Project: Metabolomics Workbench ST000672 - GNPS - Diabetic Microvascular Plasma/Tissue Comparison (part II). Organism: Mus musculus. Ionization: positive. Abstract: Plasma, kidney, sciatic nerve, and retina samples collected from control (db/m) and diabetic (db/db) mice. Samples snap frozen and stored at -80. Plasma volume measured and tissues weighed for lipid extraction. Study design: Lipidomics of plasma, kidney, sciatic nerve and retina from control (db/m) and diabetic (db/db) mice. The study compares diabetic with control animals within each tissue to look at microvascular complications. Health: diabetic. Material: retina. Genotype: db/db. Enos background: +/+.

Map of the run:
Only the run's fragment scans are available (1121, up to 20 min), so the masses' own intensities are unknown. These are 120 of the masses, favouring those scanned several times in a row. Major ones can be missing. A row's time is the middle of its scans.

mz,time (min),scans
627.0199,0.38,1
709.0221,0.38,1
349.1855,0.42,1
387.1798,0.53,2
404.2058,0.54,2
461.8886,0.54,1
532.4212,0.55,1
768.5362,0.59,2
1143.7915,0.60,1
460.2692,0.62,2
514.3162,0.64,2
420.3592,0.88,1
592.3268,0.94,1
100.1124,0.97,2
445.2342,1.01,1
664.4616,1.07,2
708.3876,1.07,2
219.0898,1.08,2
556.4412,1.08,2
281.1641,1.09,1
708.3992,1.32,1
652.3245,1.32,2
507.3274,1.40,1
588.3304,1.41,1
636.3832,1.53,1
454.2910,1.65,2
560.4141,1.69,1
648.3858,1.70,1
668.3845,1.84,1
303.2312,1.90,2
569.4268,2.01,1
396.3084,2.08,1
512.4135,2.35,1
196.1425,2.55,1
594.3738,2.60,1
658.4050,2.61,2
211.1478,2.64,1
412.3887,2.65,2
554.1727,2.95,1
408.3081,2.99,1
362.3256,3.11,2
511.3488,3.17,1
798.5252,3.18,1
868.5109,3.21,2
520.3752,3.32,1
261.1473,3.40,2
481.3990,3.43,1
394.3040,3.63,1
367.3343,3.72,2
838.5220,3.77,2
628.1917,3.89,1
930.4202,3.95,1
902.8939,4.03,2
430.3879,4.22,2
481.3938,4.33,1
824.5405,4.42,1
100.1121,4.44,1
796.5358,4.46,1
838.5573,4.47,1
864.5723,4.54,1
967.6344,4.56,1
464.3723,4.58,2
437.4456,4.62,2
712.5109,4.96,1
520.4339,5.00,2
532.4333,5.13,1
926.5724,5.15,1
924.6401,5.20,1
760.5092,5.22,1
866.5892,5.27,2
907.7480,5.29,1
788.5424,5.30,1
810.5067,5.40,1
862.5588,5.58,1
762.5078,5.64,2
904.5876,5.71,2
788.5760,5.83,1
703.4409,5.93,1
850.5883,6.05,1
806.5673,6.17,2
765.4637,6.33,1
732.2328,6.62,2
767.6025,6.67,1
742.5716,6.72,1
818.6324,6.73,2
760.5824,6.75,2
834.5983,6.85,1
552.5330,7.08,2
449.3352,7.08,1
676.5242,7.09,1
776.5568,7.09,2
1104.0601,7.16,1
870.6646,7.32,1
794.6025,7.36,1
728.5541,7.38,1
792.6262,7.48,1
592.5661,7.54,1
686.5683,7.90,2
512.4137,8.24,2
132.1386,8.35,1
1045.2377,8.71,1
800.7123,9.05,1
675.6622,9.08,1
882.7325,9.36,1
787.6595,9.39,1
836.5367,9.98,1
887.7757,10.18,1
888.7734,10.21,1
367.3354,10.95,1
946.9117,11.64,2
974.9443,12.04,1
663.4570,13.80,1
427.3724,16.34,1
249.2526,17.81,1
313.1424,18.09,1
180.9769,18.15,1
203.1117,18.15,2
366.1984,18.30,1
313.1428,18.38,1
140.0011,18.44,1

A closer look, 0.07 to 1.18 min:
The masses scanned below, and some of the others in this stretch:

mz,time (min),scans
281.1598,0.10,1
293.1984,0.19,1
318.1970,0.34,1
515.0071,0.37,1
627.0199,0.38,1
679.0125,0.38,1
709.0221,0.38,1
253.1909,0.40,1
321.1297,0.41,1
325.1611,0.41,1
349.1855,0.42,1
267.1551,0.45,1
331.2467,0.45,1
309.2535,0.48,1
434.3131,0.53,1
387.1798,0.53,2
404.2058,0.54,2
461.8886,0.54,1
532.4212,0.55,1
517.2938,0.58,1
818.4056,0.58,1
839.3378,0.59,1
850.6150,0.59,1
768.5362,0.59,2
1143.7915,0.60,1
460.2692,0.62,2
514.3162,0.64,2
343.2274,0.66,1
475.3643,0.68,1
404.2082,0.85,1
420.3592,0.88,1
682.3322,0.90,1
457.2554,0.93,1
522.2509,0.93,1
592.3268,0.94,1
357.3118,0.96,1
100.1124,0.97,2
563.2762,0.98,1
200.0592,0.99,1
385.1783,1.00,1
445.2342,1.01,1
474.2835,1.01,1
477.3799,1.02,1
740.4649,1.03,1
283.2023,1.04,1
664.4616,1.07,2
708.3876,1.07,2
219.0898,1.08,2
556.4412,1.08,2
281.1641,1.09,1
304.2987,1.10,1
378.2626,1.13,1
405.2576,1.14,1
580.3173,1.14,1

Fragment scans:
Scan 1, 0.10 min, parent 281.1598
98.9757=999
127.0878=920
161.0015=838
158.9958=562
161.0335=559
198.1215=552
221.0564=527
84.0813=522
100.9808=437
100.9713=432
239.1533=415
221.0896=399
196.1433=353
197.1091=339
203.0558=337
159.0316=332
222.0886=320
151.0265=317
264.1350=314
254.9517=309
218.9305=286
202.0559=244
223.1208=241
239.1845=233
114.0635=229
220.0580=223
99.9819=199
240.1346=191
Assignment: Precursor loses NH3 to 264.1350. By mass alone: 84.0813 C5H10N+. Often a marker: 84.0813 (lysine or pipecolate immonium); isomers are possible.

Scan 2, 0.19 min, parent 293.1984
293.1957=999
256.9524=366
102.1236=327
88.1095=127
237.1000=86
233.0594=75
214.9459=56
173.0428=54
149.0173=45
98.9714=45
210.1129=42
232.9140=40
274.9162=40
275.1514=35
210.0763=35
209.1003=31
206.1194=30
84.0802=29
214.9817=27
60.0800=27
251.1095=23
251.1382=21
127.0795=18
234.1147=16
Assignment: By mass alone: 84.0802 C5H10N+, 60.0800 C3H10N+.

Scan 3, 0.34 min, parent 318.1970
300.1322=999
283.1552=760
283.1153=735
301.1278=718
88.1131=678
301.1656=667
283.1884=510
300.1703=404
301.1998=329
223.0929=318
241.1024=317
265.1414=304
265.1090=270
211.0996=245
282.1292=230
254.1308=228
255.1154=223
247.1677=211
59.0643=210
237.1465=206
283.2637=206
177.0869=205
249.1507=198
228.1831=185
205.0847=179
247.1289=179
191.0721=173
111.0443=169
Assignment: By mass alone: 88.1131 C5H14N+.

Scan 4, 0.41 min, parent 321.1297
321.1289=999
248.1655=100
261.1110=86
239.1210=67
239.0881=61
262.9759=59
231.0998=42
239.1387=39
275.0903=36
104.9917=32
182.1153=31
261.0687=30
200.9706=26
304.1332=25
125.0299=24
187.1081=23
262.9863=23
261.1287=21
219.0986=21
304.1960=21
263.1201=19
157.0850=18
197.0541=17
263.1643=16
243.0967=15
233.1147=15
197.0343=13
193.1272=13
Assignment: Ion formula probably C15H22NaO6+.

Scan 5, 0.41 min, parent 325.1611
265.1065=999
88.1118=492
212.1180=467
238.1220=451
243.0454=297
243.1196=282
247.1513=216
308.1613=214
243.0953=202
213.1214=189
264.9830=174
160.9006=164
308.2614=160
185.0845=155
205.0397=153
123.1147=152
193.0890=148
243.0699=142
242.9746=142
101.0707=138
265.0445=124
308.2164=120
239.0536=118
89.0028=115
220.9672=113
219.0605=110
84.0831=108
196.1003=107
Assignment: By mass alone: 101.0707 C4H9N2O+, 88.1118 C5H14N+.

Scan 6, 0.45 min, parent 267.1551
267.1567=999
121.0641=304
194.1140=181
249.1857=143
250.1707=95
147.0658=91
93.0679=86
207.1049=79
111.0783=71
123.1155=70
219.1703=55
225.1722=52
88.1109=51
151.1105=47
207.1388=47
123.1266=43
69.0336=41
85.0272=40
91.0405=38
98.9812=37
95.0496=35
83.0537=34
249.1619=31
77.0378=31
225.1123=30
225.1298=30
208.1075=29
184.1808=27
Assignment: Unassigned.

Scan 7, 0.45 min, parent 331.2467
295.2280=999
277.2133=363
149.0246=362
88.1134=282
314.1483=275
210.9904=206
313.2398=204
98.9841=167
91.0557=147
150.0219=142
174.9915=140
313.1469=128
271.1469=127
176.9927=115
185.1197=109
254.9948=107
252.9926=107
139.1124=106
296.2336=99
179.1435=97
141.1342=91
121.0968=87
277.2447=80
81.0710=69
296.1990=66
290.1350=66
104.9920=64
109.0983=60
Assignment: Ion C18H35O5+, likely [M+H]+ of C18H34O5; structure open.

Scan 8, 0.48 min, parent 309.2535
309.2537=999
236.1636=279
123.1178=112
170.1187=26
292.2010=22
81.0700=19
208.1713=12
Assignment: Ion C18H33N2O2+, likely [M+H]+ of C18H32N2O2; structure open. (p = 0.96).
Peak assignments:
- m/z 309.2537 C18H33N2O2+ precursor
- m/z 236.1636 C14H22NO2+ (C4H11N lost)
- m/z 170.1187 C9H16NO2+ (C9H17N lost)
- m/z 123.1178 C9H15+ (C9H18N2O2 lost)
- m/z 81.0700 C6H9+

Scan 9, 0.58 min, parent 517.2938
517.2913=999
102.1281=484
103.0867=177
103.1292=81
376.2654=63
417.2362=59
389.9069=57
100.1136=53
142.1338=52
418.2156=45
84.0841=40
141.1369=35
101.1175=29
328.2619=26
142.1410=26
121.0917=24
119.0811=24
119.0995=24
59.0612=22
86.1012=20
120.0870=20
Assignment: By mass alone: 103.0867 C4H11N2O+, 102.1281 C6H16N+.

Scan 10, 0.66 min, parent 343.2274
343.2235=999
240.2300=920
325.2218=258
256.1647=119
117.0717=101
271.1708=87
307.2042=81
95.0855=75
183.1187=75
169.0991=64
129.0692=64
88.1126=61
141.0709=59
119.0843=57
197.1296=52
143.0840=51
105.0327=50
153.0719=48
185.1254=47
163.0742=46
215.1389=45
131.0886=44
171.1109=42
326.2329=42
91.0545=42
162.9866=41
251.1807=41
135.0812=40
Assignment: By mass alone: 141.0709 C11H9+, 95.0855 C7H11+, 88.1126 C5H14N+.

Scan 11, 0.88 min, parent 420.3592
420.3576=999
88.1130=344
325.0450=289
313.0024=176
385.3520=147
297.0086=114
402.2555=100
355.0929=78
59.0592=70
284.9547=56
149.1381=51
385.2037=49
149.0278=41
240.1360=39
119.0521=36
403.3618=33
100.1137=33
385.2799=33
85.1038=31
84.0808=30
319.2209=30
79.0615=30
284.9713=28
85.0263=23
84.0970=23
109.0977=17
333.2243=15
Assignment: By mass alone: 88.1130 C5H14N+, 84.0808 C5H10N+.

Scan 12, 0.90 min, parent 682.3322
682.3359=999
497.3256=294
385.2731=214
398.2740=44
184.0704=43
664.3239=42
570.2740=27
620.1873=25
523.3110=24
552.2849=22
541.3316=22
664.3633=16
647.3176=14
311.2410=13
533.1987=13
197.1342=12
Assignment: Precursor loses H2O to 664.3239. Tentative formulas, best first: C39H47F3NO6+ 0.82; C36H48N3O10+ 0.18. Assuming C39H47F3NO6+: assigned ions: 664.3239 C39H45F3NO5+, 647.3176 C39H45F2O6+, 398.2740 C19H38F2NO5+, 311.2410 C16H33F2O3+.

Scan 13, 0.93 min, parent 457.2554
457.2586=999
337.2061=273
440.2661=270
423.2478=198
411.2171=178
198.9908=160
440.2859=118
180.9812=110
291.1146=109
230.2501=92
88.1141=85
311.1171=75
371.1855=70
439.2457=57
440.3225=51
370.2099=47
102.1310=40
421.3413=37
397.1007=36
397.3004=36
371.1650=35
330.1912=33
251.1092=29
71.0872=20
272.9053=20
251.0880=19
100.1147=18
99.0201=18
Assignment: Precursor loses H2O to 439.2457, C2H6O to 411.2171.

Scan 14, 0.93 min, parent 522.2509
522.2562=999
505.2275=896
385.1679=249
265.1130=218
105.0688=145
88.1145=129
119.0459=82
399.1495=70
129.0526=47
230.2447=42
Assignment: Precursor loses NH3 to 505.2275.

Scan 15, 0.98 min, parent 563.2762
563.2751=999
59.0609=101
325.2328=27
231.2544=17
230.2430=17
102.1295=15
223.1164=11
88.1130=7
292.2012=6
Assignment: By mass alone: 88.1130 C5H14N+, 59.0609 C2H7N2+.

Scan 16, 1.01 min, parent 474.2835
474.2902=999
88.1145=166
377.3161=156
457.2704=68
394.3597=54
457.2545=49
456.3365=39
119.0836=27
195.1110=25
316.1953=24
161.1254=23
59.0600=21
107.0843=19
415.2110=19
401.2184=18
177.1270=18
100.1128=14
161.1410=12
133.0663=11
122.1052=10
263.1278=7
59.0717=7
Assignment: Precursor loses C3H9N to 415.2110. By mass alone: 100.1128 C6H14N+, 59.0600 C2H7N2+.

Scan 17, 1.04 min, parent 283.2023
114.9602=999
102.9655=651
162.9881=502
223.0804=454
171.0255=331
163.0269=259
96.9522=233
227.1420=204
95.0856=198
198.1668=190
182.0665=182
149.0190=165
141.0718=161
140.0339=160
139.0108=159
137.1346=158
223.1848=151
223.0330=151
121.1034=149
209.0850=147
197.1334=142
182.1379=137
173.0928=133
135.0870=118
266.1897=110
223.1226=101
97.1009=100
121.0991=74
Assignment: Precursor loses C4H8 to 227.1420. By mass alone: 140.0339 C6H6NO3+, 97.1009 C7H13+, 95.0856 C7H11+.

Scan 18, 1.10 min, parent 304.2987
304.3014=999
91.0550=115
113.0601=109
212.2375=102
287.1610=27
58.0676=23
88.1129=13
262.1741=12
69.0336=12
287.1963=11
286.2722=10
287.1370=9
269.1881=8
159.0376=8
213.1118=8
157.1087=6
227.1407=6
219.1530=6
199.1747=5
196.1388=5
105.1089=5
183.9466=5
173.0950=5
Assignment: [M]+ of C21H38N: Benzododecinium, CCCCCCCCCCCC[N+](C)(C)Cc1ccccc1, or an isomer much like it. (p = 0.95). Likely class: Benzene and substituted derivatives.
Peak assignments:
- m/z 304.3014 C21H38N+ precursor
- m/z 212.2375 C14H30N+ (C7H8 lost)
- m/z 91.0550 C7H7+
- m/z 88.1129 C5H14N+

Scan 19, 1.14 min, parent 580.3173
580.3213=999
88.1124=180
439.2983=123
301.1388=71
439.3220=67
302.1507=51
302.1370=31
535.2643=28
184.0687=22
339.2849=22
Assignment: Precursor loses C2H8NO4P to 439.2983. By mass alone: 88.1124 C5H14N+.

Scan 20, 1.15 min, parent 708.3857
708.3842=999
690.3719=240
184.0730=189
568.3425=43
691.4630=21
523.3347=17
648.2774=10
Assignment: Tentative formulas, best first: C37H59NO10P+ 0.55; C42H55NNaO7+ 0.12. If right, neutral C37H58NO10P, [M+H]+. Assuming C37H59NO10P+: fragment formulas: 690.3719 C37H57NO9P+, 568.3425 C30H51NO7P+, 523.3347 C33H48O3P+, 184.0730 C5H15NO4P+.

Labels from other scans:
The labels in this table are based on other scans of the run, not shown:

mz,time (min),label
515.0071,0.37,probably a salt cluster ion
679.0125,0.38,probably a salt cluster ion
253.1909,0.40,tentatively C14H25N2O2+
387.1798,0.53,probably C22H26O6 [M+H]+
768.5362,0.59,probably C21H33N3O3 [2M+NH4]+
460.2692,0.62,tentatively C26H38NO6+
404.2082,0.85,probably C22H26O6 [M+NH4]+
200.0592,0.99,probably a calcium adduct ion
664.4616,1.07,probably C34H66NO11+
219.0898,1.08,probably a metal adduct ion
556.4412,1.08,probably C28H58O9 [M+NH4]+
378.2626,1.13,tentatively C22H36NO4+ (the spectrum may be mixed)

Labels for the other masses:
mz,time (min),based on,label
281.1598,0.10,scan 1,not assigned
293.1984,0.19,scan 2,not assigned
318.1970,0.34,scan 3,not assigned
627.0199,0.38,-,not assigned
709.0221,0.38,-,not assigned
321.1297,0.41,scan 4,tentatively C15H22NaO6+
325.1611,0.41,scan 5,not assigned
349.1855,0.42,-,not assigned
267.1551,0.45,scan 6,not assigned
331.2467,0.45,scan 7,probably C18H34O5 [M+H]+
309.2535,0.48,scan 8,probably C18H32N2O2 [M+H]+
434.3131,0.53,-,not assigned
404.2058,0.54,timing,probably [M+NH4]+ of the molecule that gives 387.1798 (C22H26O6)
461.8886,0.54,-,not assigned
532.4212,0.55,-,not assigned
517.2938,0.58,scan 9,not assigned
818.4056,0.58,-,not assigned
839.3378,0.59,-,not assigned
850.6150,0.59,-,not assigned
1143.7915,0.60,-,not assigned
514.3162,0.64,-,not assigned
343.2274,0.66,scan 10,not assigned
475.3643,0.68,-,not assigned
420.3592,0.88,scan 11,not assigned
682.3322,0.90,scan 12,not assigned
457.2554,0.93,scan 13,not assigned
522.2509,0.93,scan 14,not assigned
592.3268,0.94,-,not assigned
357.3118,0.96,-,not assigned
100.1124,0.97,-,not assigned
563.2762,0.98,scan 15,not assigned
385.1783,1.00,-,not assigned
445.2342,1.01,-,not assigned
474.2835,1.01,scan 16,not assigned
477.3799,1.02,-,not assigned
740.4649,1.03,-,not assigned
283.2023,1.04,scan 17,not assigned
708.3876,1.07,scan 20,not assigned
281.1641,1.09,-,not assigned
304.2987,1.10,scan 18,"Benzododecinium or an isomer, C21H38N [M]+, usually a lab contaminant"
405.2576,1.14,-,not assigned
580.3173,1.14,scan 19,not assigned

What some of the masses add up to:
- At 0.53 min, 2 masses probably come from one molecule, C22H26O6: 387.1798 [M+H]+ and 404.2058 [M+NH4]+.